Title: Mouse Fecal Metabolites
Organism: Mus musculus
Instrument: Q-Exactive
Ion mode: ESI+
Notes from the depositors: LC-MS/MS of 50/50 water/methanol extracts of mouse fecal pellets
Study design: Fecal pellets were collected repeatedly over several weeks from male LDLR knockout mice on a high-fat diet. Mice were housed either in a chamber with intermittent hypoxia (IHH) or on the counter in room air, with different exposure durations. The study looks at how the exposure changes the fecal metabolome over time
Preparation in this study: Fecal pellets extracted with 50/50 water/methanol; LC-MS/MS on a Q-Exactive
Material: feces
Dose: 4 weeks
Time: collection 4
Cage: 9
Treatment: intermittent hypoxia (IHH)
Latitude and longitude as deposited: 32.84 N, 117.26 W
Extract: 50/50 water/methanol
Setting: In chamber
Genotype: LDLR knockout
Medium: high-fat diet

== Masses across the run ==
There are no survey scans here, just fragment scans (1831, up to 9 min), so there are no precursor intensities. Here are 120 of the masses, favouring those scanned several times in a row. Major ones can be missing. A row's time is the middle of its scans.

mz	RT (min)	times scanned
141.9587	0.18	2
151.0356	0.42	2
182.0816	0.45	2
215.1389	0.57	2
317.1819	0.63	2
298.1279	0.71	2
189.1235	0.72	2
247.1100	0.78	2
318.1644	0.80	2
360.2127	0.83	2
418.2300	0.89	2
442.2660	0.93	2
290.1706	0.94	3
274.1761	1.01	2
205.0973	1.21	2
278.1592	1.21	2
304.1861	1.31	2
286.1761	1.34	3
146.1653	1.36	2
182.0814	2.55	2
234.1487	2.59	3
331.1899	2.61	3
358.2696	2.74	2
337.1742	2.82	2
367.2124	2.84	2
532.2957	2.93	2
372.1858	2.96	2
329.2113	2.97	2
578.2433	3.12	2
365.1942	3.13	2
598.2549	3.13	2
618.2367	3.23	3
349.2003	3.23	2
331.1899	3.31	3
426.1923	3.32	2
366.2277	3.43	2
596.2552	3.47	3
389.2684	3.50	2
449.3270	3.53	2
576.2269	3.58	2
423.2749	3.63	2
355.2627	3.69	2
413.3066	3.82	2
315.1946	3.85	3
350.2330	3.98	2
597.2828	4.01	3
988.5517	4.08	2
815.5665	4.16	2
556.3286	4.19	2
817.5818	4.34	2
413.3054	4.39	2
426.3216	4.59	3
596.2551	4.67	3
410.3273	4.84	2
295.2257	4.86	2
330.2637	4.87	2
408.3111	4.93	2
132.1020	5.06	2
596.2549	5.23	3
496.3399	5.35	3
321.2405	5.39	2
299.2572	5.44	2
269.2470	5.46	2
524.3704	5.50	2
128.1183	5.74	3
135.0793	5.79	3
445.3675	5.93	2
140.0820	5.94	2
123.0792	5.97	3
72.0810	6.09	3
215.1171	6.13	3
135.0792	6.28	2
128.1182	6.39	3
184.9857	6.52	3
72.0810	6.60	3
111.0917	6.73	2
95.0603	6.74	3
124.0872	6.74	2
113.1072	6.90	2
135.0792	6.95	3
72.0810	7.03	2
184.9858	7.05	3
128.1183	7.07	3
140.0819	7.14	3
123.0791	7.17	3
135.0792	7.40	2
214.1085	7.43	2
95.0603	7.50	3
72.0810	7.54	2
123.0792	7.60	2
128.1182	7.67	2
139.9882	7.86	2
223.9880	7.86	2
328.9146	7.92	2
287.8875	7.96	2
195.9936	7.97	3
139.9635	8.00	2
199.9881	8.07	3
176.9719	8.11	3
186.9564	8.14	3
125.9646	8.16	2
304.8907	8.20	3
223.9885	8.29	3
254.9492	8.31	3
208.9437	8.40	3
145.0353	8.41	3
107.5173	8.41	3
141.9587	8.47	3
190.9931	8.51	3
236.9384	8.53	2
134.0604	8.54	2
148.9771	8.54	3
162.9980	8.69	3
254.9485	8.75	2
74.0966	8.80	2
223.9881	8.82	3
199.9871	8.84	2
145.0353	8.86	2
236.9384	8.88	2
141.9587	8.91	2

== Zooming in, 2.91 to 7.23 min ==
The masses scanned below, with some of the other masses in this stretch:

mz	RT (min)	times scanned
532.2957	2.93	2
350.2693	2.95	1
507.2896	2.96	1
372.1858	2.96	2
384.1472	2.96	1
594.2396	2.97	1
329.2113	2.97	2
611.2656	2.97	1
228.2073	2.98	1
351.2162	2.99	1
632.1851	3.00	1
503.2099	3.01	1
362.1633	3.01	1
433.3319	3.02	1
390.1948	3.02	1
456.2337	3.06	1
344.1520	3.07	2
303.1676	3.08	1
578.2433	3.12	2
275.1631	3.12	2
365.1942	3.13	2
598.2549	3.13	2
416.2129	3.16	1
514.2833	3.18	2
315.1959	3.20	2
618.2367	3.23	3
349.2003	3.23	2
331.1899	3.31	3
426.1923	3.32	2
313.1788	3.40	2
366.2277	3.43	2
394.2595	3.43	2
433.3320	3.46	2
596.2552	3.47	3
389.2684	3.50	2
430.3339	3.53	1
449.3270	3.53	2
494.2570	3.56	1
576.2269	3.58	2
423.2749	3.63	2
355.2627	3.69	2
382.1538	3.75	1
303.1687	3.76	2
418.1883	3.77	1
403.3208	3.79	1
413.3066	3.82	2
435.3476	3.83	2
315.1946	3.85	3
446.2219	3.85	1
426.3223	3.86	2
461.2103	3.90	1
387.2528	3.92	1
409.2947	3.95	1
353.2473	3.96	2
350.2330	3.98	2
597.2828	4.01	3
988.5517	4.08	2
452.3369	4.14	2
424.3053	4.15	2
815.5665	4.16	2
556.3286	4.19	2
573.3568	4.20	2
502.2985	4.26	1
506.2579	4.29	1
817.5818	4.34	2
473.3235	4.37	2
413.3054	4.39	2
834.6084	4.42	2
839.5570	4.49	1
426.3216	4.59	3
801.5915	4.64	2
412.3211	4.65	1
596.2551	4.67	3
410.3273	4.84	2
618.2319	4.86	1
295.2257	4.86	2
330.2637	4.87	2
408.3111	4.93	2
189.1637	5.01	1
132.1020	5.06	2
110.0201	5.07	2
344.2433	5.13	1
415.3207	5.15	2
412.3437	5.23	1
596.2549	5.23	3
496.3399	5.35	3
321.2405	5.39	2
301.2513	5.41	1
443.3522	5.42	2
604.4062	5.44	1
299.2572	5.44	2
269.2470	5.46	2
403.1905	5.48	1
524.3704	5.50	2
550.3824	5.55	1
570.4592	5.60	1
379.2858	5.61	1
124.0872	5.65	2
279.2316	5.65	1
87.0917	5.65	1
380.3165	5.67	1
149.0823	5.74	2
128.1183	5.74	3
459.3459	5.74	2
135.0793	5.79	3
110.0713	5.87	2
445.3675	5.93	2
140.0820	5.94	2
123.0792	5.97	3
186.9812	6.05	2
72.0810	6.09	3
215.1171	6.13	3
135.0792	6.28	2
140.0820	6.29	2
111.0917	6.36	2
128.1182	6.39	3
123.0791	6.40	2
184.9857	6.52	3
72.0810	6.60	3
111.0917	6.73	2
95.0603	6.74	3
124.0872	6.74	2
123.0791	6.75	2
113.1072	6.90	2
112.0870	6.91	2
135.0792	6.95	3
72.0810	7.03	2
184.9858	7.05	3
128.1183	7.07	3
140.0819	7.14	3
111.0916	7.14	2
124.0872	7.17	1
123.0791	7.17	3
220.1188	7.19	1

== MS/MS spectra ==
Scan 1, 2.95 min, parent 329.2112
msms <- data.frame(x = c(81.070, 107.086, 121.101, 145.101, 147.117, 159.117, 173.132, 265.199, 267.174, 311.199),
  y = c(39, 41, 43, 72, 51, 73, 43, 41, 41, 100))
Fragments with one fitting formula: 173.132 C13H17+, 159.117 C12H15+, 147.117 C11H15+, 145.101 C11H13+, 121.101 C9H13+, 107.086 C8H11+, 81.070 C6H9+. Formula: undetermined. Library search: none.

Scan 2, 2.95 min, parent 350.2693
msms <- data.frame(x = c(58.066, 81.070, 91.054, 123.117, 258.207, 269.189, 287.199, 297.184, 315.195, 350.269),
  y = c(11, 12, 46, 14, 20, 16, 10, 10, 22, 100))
Ion formula probably C21H36NO3+. Confidence 0.50.
Peak assignments: 58.066: C3H8N+; 81.070: C6H9+; 91.054: C7H7+; 123.117: C9H15+; 258.207: C14H28NO3+ loss of C7H8; 269.189: C19H25O+; 287.199: C19H27O2+; 350.269: C21H36NO3+ (precursor)

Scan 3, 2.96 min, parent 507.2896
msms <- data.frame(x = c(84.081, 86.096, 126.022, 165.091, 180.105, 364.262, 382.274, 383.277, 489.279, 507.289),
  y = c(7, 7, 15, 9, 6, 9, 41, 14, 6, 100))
Mass differences fit H2O to 489.279. Fragments with one fitting formula: 86.096 C5H12N+, 84.081 C5H10N+. Commonly read as 86.096 (leucine or isoleucine immonium), 84.081 (lysine or pipecolate immonium), though other structures fit. Candidate ion formulas, none certain: C27H43N2O5S+, score 0.32. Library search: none.

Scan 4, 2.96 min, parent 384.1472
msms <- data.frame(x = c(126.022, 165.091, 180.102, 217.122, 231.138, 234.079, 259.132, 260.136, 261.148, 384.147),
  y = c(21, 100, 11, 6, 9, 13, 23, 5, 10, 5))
C18H26NO6S+; most likely C18H25NO6S as [M+H]+. No structure assigned. Confidence 0.75.
Peak assignments: 126.022: C2H8NO3S+; 165.091: C10H13O2+; 180.102: C10H14NO2+; 217.122: C14H17O2+; 231.138: C15H19O2+; 234.079: C9H16NO4S+; 259.132: C16H19O3+; 261.148: C16H21O3+; 384.147: C18H26NO6S+ (precursor)

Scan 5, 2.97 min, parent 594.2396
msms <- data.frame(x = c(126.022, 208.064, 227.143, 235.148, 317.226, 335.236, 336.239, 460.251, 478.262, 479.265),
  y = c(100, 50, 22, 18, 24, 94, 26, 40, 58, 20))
C26H44NO10S2+; most likely C26H43NO10S2 as [M+H]+. No structure assigned. Confidence 0.75. Class: Steroids and steroid derivatives.
Peak assignments: 126.022: C2H8NO3S+; 208.064: C7H14NO4S+; 227.143: C16H19O+; 235.148: C18H19+; 317.226: C24H29+; 335.236: C24H31O+; 460.251: C22H38NO9+; 478.262: C22H40NO10+

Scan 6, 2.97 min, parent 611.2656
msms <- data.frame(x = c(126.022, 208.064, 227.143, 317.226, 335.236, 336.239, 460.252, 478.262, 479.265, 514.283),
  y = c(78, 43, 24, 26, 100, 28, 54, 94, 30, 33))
Appears at about the same time as scan 5, and the two masses fit one molecule, C26H43NO10S2, as [M+H]+ there and [M+NH4]+ here. So this ion is probably C26H47N2O10S2+.
Peak assignments: 126.022: C2H8NO3S+; 208.064: C7H14NO4S+; 227.143: C16H19O+; 460.252: C22H38NO9+; 478.262: C22H40NO10+; 514.283: C26H44NO7S+ loss of H3NO3S

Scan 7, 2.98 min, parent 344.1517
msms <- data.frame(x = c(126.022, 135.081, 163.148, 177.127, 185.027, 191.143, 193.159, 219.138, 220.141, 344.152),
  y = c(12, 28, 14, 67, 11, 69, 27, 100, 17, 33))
C16H26NO5S+; most likely C16H25NO5S as [M+H]+. No structure assigned. Confidence 0.85.
Peak assignments: 126.022: C2H8NO3S+; 135.081: C9H11O+; 163.148: C12H19+; 177.127: C12H17O+; 185.027: C8H9O3S+; 191.143: C13H19O+; 193.159: C13H21O+; 219.138: C14H19O2+; 344.152: C16H26NO5S+ (precursor)

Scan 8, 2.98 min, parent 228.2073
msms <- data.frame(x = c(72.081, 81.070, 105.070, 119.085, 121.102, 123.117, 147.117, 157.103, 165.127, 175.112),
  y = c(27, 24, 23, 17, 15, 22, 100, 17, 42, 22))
Ion formula probably C12H26N3O+. This spectrum alone may not be enough to confirm it.

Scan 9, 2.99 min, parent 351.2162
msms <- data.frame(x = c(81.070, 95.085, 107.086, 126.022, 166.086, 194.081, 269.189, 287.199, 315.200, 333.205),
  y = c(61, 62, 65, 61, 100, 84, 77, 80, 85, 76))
The ion is C20H31O5+. Confidence 0.98.
Peak assignments: 81.070: C6H9+; 95.085: C7H11+; 107.086: C8H11+; 269.189: C19H25O+; 287.199: C19H27O2+ loss of CH2O2 + H2O; 333.205: C20H29O4+ loss of H2O

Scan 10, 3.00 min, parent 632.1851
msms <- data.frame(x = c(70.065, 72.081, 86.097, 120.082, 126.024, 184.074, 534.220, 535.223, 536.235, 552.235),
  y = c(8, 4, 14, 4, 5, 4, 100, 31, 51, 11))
Fragments with one fitting formula: 86.097 C5H12N+, 70.065 C4H8N+. Formula: undetermined. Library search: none.

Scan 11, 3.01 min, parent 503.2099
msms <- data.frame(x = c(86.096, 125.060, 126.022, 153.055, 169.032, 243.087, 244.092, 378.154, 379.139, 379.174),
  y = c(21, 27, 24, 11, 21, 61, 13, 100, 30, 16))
Fragments with one fitting formula: 86.096 C5H12N+. Commonly read as 86.096 (leucine or isoleucine immonium), though other structures fit. Formula: undetermined. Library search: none.

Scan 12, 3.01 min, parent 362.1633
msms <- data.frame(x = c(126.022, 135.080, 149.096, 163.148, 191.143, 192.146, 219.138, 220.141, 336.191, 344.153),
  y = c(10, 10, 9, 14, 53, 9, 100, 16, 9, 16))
Ion formula probably C16H28NO6S+. Confidence 0.54.
Peak assignments: 126.022: C2H8NO3S+; 135.080: C9H11O+; 149.096: C10H13O+; 163.148: C12H19+; 191.143: C13H19O+; 219.138: C14H19O2+; 344.153: C16H26NO5S+ loss of H2O

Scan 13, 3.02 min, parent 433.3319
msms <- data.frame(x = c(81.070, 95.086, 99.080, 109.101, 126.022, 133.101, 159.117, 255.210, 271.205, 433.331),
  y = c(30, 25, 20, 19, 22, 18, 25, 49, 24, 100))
Fragments with one fitting formula: 159.117 C12H15+, 133.101 C10H13+, 109.101 C8H13+, 95.086 C7H11+, 81.070 C6H9+. Formula: undetermined. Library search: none.

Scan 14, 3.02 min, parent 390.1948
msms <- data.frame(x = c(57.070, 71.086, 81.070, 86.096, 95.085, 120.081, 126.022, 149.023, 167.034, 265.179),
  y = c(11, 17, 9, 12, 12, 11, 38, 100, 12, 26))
Candidate ion formulas, none certain: C18H32NO6S+, score 0.74. The first would be C18H31NO6S as [M+H]+. If C18H32NO6S+: fragments: 265.179 C16H25O3+, 167.034 C8H7O4+, 149.023 C8H5O3+, 126.022 C2H8NO3S+, 120.081 C8H10N+, 95.085 C7H11+, 86.096 C5H12N+, 81.070 C6H9+, 71.086 C5H11+, 57.070 C4H9+. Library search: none.

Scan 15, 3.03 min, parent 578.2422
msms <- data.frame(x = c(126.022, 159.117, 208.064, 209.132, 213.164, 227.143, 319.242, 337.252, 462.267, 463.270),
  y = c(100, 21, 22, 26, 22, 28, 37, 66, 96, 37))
[M+H-H2O]+ of C26H45NO10S2; a weak lead is 3-Sulfocholyltaurine, CC(CCC(=O)NCCS(=O)(=O)O)C1CCC2C3C(O)CC4CC(OS(=O)(=O)O)CCC4(C)C3CC(O)C12C or something close to it. Confidence 0.52. Class: Steroids and steroid derivatives.
Peak assignments: 126.022: C2H8NO3S+; 159.117: C12H15+; 208.064: C7H14NO4S+; 209.132: C16H17+; 213.164: C16H21+; 227.143: C16H19O+; 319.242: C24H31+; 337.252: C24H33O+
Structure candidates, most likely first: 3-Sulfocholyltaurine, CC(CCC(=O)NCCS(=O)(=O)O)C1CCC2C3C(O)CC4CC(OS(=O)(=O)O)CCC4(C)C3CC(O)C12C as [M+H-H2O]+: 0.20; CC(CCC(=O)NCCS(=O)(=O)O)C1CCC2C3C(OS(=O)(=O)O)CC4CC(O)CCC4(C)C3CC(O)C12C as [M+H-H2O]+: 0.07; CC(CCC(=O)NCCS(=O)(=O)O)C1CCC2C3C(O)C=C4CC(OS(=O)(=O)O)CCC4(C)C3CCC12C as [M+H]+: 0.06; something else: 0.67

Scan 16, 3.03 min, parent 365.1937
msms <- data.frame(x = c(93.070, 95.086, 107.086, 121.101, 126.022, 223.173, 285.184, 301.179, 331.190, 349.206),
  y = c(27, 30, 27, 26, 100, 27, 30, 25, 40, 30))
Mass differences fit CH2O2 + H2O to 301.179. Fragments with one fitting formula: 121.101 C9H13+, 107.086 C8H11+, 95.086 C7H11+, 93.070 C7H9+. Formula: undetermined. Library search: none.

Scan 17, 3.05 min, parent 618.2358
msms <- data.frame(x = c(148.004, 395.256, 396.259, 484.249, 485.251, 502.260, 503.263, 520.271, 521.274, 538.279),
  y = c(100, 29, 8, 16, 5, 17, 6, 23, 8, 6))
[M+Na]+ of C26H45NO10S2; a weak lead is 3-Sulfocholyltaurine, CC(CCC(=O)NCCS(=O)(=O)O)C1CCC2C3C(O)CC4CC(OS(=O)(=O)O)CCC4(C)C3CC(O)C12C or something close to it. Confidence 0.52. Class: Steroids and steroid derivatives.
Peak assignments: 520.271: C26H43NNaO6S+ loss of H2O4S; 538.279: C26H45NNaO7S+ loss of SO3
Structure candidates for C26H45NO10S2 [M+Na]+, most likely first: 3-Sulfocholyltaurine, CC(CCC(=O)NCCS(=O)(=O)O)C1CCC2C3C(O)CC4CC(OS(=O)(=O)O)CCC4(C)C3CC(O)C12C: 0.14; CC(CCC(=O)NCCS(=O)(=O)O)C1CCC2C3C(OS(=O)(=O)O)CC4CC(O)CCC4(C)C3CC(O)C12C: 0.09; CC(CCC(=O)NCCS(=O)(=O)O)C1CCC2C3C(OS(=O)(=O)O)C(O)C4CC(O)CCC4(C)C3CCC12C: 0.07; something else: 0.70

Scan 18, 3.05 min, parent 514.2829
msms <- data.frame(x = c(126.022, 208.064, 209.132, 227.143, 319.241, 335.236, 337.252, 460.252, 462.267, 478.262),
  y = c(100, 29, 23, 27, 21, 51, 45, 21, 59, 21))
Tentatively 7-oxo-taurodeoxycholate, CC(CCC(=O)NCCS(=O)(=O)O)C1CCC2C3C(=O)CC4CC(O)CCC4(C)C3CC(O)C12C (C26H43NO7S, [M+H]+). Confidence 0.51.
Peak assignments: 126.022: C2H8NO3S+; 208.064: C7H14NO4S+; 209.132: C16H17+; 227.143: C16H19O+; 319.241: C24H31+; 335.236: C24H31O+; 337.252: C24H33O+; 460.252: C26H38NO4S+ loss of 3 H2O; 478.262: C26H40NO5S+ loss of 2 H2O
Structure candidates for C26H43NO7S [M+H]+, most likely first: 7-oxo-taurodeoxycholate, CC(CCC(=O)NCCS(=O)(=O)O)C1CCC2C3C(=O)CC4CC(O)CCC4(C)C3CC(O)C12C: 0.51; something else: 0.49

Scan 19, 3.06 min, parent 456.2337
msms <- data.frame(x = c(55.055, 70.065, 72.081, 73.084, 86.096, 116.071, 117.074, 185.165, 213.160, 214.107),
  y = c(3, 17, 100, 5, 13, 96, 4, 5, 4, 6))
Fragments with one fitting formula: 116.071 C5H10NO2+, 86.096 C5H12N+, 72.081 C4H10N+, 70.065 C4H8N+. Commonly read as 70.065 (proline immonium), though other structures fit. Candidate ion formulas, none certain: C21H34N3O8+, score 0.16. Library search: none.

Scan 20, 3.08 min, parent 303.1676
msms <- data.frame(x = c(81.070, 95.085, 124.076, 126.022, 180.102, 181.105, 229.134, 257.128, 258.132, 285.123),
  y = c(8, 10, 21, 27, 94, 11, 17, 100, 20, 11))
Fragments with one fitting formula: 95.085 C7H11+, 81.070 C6H9+. Formula: undetermined. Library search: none.

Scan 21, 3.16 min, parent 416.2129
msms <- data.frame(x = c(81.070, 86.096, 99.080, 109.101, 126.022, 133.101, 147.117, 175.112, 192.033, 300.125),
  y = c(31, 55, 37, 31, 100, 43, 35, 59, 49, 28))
Fragments with one fitting formula: 147.117 C11H15+, 133.101 C10H13+, 109.101 C8H13+, 86.096 C5H12N+, 81.070 C6H9+. Commonly read as 86.096 (leucine or isoleucine immonium), though other structures fit. Candidate ion formulas, none certain: C20H34NO6S+, score 0.10. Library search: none.

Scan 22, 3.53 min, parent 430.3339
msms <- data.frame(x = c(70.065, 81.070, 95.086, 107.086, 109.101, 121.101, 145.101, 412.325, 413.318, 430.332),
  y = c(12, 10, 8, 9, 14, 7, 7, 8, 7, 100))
Ion formula probably C27H44NO3+. Another ion of the same compound would help confirm this. Confidence 0.51.
Peak assignments: 81.070: C6H9+; 95.086: C7H11+; 107.086: C8H11+; 109.101: C8H13+; 121.101: C9H13+; 145.101: C11H13+; 430.332: C27H44NO3+ (precursor)

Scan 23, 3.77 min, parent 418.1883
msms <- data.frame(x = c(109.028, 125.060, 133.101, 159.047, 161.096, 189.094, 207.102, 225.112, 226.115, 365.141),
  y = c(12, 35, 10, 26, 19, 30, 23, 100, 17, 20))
Fragments with one fitting formula: 133.101 C10H13+. Candidate ion formulas, none certain: C19H32NO7S+, score 0.25. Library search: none.

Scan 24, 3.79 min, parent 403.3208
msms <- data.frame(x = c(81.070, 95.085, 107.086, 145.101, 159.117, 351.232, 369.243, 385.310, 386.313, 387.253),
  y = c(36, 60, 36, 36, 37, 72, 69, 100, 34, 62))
The ion is C26H43O3+. Confidence 0.95.
Peak assignments: 81.070: C6H9+; 95.085: C7H11+; 107.086: C8H11+; 145.101: C11H13+; 159.117: C12H15+; 385.310: C26H41O2+ loss of H2O

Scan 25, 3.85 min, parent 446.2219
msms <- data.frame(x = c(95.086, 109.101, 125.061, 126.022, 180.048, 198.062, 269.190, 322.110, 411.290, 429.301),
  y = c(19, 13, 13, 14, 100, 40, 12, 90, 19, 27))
Fragments with one fitting formula: 109.101 C8H13+, 95.086 C7H11+. Formula: undetermined. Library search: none.

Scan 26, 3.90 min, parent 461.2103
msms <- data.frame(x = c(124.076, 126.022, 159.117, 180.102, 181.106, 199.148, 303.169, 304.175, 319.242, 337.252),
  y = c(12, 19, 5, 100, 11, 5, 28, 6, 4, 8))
Candidate ion formulas, none certain: C24H33N2O5S+, score 0.35. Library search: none.

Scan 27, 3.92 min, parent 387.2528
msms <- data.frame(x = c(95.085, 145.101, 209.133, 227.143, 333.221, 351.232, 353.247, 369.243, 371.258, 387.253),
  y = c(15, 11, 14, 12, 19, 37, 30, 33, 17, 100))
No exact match. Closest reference: Gitoxigenin, CC12CCC(O)CC1CCC1C2CCC2(C)C(C3=CC(=O)OC3)C(O)CC12O ([M+H-H2O]+ 373.2373), shifted by +14.0157 (+CH2). (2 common, 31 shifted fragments) Ion formula C24H35O4+. The scaffold is a hypothesis.
Peak assignments: 95.085: C7H11+; 145.101: C11H13+; 209.133: C16H17+; 333.221: C24H29O+ loss of 3 H2O; 351.232: C24H31O2+ loss of 2 H2O; 369.243: C24H33O3+ loss of H2O; 387.253: C24H35O4+ (precursor)

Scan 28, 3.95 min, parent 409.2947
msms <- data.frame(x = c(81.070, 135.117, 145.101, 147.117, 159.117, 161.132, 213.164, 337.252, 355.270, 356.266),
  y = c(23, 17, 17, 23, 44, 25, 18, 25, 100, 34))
The ion is C24H41O5+. Confidence 1.00. Class: Steroids and steroid derivatives.
Peak assignments: 81.070: C6H9+; 135.117: C10H15+; 145.101: C11H13+; 147.117: C11H15+; 159.117: C12H15+; 161.132: C12H17+; 213.164: C16H21+; 337.252: C24H33O+

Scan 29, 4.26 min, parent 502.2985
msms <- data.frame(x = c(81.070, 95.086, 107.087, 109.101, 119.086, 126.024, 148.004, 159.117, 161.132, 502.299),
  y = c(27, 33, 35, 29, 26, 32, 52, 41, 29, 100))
Ion formula probably C29H44NO4S+. Possibly formed in the source. Confidence 0.87.
Peak assignments: 81.070: C6H9+; 95.086: C7H11+; 109.101: C8H13+; 119.086: C9H11+; 159.117: C12H15+; 161.132: C12H17+; 502.299: C29H44NO4S+ (precursor)

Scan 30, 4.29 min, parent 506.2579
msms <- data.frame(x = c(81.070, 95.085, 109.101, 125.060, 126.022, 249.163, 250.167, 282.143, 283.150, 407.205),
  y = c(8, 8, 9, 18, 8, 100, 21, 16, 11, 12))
Fragments with one fitting formula: 109.101 C8H13+, 95.085 C7H11+, 81.070 C6H9+. Formula: undetermined. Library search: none.

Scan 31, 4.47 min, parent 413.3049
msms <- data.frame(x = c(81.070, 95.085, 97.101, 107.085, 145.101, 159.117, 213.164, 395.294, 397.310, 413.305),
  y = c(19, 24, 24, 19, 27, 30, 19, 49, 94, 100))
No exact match. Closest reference: trihydroxycholestanoic acid, CC(CCCC(C)C1CCC2C3C(O)CC4CC(O)CCC4(C)C3CC(O)C12C)C(=O)O ([M+H-2H2O]+ 415.3207), shifted by -2.0157 (-H2). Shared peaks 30, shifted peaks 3. That gives C27H41O3+. The link is tentative.
Peak assignments: 95.085: C7H11+; 107.085: C8H11+; 145.101: C11H13+; 159.117: C12H15+; 213.164: C16H21+; 395.294: C27H39O2+ loss of H2O; 413.305: C27H41O3+ (precursor)

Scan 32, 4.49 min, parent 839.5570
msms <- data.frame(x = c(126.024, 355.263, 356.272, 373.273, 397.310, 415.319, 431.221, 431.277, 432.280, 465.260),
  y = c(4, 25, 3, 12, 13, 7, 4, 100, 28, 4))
The ion is C48H80NaO10+. Confidence 1.00. Class: Steroids and steroid derivatives.
Peak assignments: 465.260: C27H38NaO5+

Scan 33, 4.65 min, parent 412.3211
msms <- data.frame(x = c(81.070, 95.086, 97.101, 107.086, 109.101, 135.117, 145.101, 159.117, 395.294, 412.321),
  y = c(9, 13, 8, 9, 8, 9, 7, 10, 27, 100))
Ion formula probably C27H42NO2+. Confidence 0.87.
Peak assignments: 81.070: C6H9+; 95.086: C7H11+; 97.101: C7H13+; 107.086: C8H11+; 109.101: C8H13+; 135.117: C10H15+; 145.101: C11H13+; 159.117: C12H15+; 395.294: C27H39O2+ loss of NH3; 412.321: C27H42NO2+ (precursor)

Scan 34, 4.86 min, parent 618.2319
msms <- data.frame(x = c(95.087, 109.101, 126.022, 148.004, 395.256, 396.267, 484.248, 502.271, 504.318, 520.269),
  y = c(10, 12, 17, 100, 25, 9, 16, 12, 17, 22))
Fragments with one fitting formula: 109.101 C8H13+, 95.087 C7H11+. Formula: undetermined. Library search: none.

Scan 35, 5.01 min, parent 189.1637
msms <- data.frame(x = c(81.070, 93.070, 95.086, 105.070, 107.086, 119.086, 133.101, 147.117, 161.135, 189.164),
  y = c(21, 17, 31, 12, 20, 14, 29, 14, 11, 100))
The ion is C14H21+. Confidence 1.00.
Peak assignments: 81.070: C6H9+; 93.070: C7H9+ loss of C7H12; 95.086: C7H11+ loss of C7H10; 105.070: C8H9+ loss of C6H12; 107.086: C8H11+ loss of C6H10; 119.086: C9H11+ loss of C5H10; 133.101: C10H13+ loss of C4H8; 147.117: C11H15+ loss of C3H6; 189.164: C14H21+ (precursor)

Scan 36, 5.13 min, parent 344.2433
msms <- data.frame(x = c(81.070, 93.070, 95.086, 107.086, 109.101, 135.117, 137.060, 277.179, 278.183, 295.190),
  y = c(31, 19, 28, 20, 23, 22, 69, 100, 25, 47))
C18H34NO5+; most likely C18H30O5 as [M+NH4]+. No structure assigned. A better scan would help confirm this. Confidence 0.90.
Peak assignments: 81.070: C6H9+; 93.070: C7H9+; 95.086: C7H11+; 107.086: C8H11+; 109.101: C8H13+; 135.117: C10H15+; 137.060: C8H9O2+; 277.179: C17H25O3+; 295.190: C17H27O4+
Structure candidates for C18H30O5 [M+NH4]+, most likely first: 11-(2-methoxy-3,4-dimethyl-5-oxofuran-2-yl)undecanoic acid, COC1(CCCCCCCCCCC(=O)O)OC(=O)C(C)=C1C: 0.19; COC(=O)CCCCCCCCCCC1(O)OC(=O)C(C)=C1C: 0.05; methyl 13-oxo-13-(2-oxooxolan-3-yl)tridecanoate, COC(=O)CCCCCCCCCCCC(=O)C1CCOC1=O: 0.03; something else: 0.73

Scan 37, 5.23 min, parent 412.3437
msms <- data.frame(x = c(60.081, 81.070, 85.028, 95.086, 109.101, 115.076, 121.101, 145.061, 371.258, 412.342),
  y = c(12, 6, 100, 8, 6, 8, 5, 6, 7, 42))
Lipid: CAR 17:1 (C24H45NO4, [M+H]+). The chain is known only by its carbons and double bonds.
Peak assignments: 60.081: C3H10N+; 81.070: C6H9+; 85.028: C4H5O2+; 95.086: C7H11+; 109.101: C8H13+; 115.076: C6H11O2+; 121.101: C9H13+; 412.342: C24H46NO4+ (precursor)

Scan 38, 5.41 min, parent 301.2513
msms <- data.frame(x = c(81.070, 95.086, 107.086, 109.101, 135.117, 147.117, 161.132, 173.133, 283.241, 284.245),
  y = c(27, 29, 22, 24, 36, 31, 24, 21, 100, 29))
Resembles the [M+H-H2O]+ spectrum of FA 20:3 (m/z 289.2526); the precursor differs by +C. 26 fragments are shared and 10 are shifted. That gives C21H33O+. The scaffold is a hypothesis.
Peak assignments: 81.070: C6H9+; 95.086: C7H11+; 107.086: C8H11+; 109.101: C8H13+; 135.117: C10H15+; 147.117: C11H15+; 161.132: C12H17+; 173.133: C13H17+; 283.241: C21H31+ loss of H2O

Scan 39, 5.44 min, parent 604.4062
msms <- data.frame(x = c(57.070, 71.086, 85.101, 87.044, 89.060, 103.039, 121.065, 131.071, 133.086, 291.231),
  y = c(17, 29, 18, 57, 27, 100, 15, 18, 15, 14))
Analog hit: Nonoxynol-9 | CCCCCCCCCc1ccc(OCCOCCOCCOCCOCCOCCOCCOCCOCCO)cc1 | [M+NH4]+ | delta -30.0470 | -C2H6. (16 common, 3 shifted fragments) That gives C31H54O10 ([M+NH4]+). The scaffold is a hypothesis.
Peak assignments: 57.070: C4H9+; 71.086: C5H11+; 85.101: C6H13+; 87.044: C4H7O2+; 89.060: C4H9O2+; 103.039: C4H7O3+; 121.065: C8H9O+; 131.071: C6H11O3+; 133.086: C6H13O3+; 291.231: C19H31O2+

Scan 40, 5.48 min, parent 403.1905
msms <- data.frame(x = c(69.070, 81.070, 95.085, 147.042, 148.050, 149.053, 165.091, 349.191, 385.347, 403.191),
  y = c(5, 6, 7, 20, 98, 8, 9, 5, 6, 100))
Fragments with one fitting formula: 95.085 C7H11+, 81.070 C6H9+, 69.070 C5H9+. Formula: undetermined. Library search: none.

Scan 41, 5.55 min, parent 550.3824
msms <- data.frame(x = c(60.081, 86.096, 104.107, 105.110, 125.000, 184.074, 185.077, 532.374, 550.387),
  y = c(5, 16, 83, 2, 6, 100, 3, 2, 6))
The ion is C28H57NO7P+. Confidence 1.00.
Peak assignments: 60.081: C3H10N+; 86.096: C5H12N+; 104.107: C5H14NO+; 125.000: C2H6O4P+; 184.074: C5H15NO4P+; 550.387: C28H57NO7P+ (precursor)

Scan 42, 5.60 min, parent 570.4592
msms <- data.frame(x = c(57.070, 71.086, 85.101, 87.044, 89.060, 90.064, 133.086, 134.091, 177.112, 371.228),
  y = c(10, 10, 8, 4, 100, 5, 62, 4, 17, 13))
C29H64NO9+; most likely C29H60O9 as [M+NH4]+. No structure assigned. Confidence 0.95. Class: Organooxygen compounds.
Peak assignments: 57.070: C4H9+; 71.086: C5H11+; 85.101: C6H13+; 87.044: C4H7O2+; 89.060: C4H9O2+; 133.086: C6H13O3+; 177.112: C8H17O4+; 371.228: C16H35O9+
Structure candidates for C29H60O9 [M+NH4]+, most likely first: CCCCCCCCCCCC(C)OCCOCCOCCOCCOCCOCCOCCOCCO: 0.26; CCCCCCCCCCCCCOCCOCCOCCOCCOCCOCCOCCOCCO: 0.14; CCCCCCCCCCC(CC)OCCOCCOCCOCCOCCOCCOCCOCCO (in silico): 0.04; CCCCCCC(CCCCCC)OCCOCCOCCOCCOCCOCCOCCOCCO (in silico): 0.03; something else: 0.53

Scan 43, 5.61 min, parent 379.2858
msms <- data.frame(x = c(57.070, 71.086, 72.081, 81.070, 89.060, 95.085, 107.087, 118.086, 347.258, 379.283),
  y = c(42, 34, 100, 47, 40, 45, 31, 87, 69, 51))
The ion is C23H39O4+. A better scan would help confirm this. Confidence 0.95.
Peak assignments: 57.070: C4H9+; 71.086: C5H11+; 81.070: C6H9+; 95.085: C7H11+; 107.087: C8H11+; 347.258: C22H35O3+ loss of CH4O; 379.283: C23H39O4+ (precursor)

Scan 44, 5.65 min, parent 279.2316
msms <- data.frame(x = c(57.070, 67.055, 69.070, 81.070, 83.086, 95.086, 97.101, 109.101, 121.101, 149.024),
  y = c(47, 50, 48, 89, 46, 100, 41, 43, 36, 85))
A weak lead: FA 18:2;O, C18H32O3, [M+H-H2O]+. Confidence 0.53.
Peak assignments: 57.070: C4H9+; 67.055: C5H7+; 69.070: C5H9+; 81.070: C6H9+; 83.086: C6H11+; 95.086: C7H11+; 97.101: C7H13+; 109.101: C8H13+; 121.101: C9H13+

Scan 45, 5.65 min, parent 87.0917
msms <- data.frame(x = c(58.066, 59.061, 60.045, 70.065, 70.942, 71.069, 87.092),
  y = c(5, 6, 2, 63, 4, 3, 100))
The ion is C4H11N2+. Confidence 1.00.
Peak assignments: 58.066: C3H8N+ loss of CH3N; 59.061: C2H7N2+ loss of C2H4; 70.065: C4H8N+ loss of NH3; 87.092: C4H11N2+ (precursor)

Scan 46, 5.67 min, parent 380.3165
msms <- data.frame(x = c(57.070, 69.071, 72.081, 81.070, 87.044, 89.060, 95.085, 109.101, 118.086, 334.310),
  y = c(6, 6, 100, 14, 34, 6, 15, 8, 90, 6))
FA 18:2 amide of norvaline, C23H41NO3, [M+H]+ (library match). (N-acyl amide).
Peak assignments: 57.070: C4H9+; 69.071: C5H9+; 72.081: C4H10N+; 81.070: C6H9+; 87.044: C4H7O2+; 95.085: C7H11+; 109.101: C8H13+; 118.086: C5H12NO2+; 334.310: C22H40NO+ loss of CH2O2

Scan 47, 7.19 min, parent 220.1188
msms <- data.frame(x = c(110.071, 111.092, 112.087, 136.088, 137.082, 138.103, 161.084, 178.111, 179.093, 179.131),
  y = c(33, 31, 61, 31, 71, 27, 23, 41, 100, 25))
Ion formula probably C10H14N5O+. Confidence 0.69.
Peak assignments: 110.071: C5H8N3+; 111.092: C6H11N2+; 112.087: C5H10N3+; 136.088: C7H10N3+ loss of C3H4N2O; 137.082: C6H9N4+ loss of C4H5NO; 138.103: C7H12N3+ loss of C3H2N2O; 179.093: C8H11N4O+ loss of C2H3N

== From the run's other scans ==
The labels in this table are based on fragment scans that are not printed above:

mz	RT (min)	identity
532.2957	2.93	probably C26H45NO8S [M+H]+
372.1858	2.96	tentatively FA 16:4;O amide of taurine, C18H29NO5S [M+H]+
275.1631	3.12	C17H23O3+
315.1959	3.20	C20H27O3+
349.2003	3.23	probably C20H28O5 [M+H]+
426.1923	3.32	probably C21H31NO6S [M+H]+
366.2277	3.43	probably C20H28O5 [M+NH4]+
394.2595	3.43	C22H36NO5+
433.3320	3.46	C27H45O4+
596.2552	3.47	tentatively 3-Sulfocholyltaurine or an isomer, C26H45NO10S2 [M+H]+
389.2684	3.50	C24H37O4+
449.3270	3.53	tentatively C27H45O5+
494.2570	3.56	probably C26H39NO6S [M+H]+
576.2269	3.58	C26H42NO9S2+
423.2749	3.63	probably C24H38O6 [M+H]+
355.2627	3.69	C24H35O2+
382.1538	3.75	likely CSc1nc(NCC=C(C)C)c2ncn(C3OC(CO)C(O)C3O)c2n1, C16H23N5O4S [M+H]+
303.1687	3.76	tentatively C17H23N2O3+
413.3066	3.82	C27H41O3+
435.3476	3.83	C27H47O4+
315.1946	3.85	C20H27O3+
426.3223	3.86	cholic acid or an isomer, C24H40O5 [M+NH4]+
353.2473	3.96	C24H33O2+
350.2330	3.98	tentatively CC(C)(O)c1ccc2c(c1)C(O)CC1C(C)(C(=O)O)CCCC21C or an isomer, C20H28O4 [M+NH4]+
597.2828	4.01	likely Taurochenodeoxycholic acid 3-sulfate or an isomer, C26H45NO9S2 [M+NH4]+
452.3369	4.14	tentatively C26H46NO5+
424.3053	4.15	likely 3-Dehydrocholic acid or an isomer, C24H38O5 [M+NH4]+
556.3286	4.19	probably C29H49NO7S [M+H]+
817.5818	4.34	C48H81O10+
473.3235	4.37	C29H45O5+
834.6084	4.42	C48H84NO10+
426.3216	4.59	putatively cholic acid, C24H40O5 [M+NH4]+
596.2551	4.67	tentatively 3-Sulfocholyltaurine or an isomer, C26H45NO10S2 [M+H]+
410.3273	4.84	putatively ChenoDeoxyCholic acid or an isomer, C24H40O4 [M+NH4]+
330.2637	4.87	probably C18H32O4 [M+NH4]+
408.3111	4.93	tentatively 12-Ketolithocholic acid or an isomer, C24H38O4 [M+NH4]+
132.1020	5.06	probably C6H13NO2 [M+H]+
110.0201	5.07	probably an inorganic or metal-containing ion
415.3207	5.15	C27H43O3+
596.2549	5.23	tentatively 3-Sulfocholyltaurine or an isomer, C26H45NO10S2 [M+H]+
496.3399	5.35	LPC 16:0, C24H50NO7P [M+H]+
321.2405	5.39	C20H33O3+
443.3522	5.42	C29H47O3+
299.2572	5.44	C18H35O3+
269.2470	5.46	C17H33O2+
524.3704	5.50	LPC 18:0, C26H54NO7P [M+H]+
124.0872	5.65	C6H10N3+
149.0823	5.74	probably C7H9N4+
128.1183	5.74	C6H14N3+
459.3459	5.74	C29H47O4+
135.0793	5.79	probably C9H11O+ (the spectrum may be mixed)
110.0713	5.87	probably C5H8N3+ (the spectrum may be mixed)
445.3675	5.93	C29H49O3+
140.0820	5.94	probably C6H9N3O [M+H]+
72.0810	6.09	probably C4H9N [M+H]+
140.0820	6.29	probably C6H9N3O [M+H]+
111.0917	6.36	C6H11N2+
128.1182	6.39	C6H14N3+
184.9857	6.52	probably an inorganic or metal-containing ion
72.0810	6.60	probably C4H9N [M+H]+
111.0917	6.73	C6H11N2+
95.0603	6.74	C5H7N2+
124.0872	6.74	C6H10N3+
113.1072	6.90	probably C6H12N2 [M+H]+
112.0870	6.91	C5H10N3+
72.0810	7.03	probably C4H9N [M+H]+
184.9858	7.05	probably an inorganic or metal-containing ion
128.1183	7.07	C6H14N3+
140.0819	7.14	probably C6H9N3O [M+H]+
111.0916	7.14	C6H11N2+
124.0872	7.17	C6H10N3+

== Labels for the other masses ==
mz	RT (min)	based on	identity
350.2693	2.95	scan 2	tentatively C21H36NO3+
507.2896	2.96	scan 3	unknown
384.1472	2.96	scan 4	probably C18H25NO6S [M+H]+
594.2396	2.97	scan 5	probably C26H43NO10S2 [M+H]+
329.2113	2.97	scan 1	unknown
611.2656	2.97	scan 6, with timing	probably [M+NH4]+ of the molecule that gives 594.2396 (C26H43NO10S2)
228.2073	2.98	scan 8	tentatively C12H26N3O+
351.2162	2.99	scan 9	C20H31O5+
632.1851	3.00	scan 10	unknown
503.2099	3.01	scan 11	unknown
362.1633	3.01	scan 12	tentatively C16H28NO6S+
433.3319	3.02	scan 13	unknown
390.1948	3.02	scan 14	unknown
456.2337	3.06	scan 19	unknown
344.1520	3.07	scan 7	probably C16H25NO5S [M+H]+
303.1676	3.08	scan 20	unknown
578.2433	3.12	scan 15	tentatively 3-Sulfocholyltaurine or an isomer, C26H45NO10S2 [M+H-H2O]+
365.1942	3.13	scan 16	unknown
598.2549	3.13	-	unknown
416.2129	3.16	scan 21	unknown
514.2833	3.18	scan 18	tentatively 7-oxo-taurodeoxycholate, C26H43NO7S [M+H]+
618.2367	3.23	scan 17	tentatively 3-Sulfocholyltaurine or an isomer, C26H45NO10S2 [M+Na]+
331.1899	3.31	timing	probably [M+H-H2O]+ of the molecule that gives 349.2003 (C20H28O5)
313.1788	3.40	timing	probably [M+H-2H2O]+ of the molecule that gives 366.2277 (C20H28O5)
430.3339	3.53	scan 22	tentatively C27H44NO3+
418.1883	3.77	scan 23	unknown
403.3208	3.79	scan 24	C26H43O3+
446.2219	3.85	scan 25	unknown
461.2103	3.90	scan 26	unknown
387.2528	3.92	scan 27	C24H35O4+
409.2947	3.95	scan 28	C24H41O5+
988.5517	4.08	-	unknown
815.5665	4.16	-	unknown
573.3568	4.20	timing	probably [M+NH4]+ of the molecule that gives 556.3286 (C29H49NO7S)
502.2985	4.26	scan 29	tentatively C29H44NO4S+
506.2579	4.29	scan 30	unknown
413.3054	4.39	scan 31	C27H41O3+
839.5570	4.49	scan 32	C48H80NaO10+
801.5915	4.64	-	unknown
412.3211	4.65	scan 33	tentatively C27H42NO2+
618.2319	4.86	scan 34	unknown
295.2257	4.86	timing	probably [M+H-H2O]+ of the molecule that gives 330.2637 (C18H32O4)
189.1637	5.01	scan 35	C14H21+
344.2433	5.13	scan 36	probably C18H30O5 [M+NH4]+
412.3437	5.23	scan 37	CAR 17:1, C24H45NO4 [M+H]+
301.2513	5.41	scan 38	C21H33O+
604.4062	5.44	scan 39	probably C31H54O10 [M+NH4]+
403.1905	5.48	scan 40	unknown
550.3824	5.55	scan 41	C28H57NO7P+
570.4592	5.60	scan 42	probably C29H60O9 [M+NH4]+, in a PEG-type series, so probably a contaminant
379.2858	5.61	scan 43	probably C23H39O4+
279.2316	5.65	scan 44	tentatively FA 18:2;O, C18H32O3 [M+H-H2O]+
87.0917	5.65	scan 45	C4H11N2+
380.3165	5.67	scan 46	putatively FA 18:2 amide of norvaline, C23H41NO3 [M+H]+
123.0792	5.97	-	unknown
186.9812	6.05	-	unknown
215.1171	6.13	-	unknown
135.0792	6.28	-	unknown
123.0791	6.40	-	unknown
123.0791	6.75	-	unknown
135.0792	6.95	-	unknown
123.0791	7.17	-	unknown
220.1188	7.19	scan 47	tentatively C10H14N5O+

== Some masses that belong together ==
- At 2.97 min, 2 masses probably come from one molecule, C26H43NO10S2: 594.2396 [M+H]+ and 611.2656 [M+NH4]+.
- At 3.23 min, 2 masses probably come from one molecule, C20H28O5: 349.2003 [M+H]+ and 331.1899 [M+H-H2O]+.
- At 3.43 min, 2 masses probably come from one molecule, C20H28O5: 366.2277 [M+NH4]+ and 313.1788 [M+H-2H2O]+.
- At 4.19 min, 2 masses probably come from one molecule, C29H49NO7S: 556.3286 [M+H]+ and 573.3568 [M+NH4]+.
- At 4.87 min, 2 masses probably come from one molecule, C18H32O4: 330.2637 [M+NH4]+ and 295.2257 [M+H-H2O]+.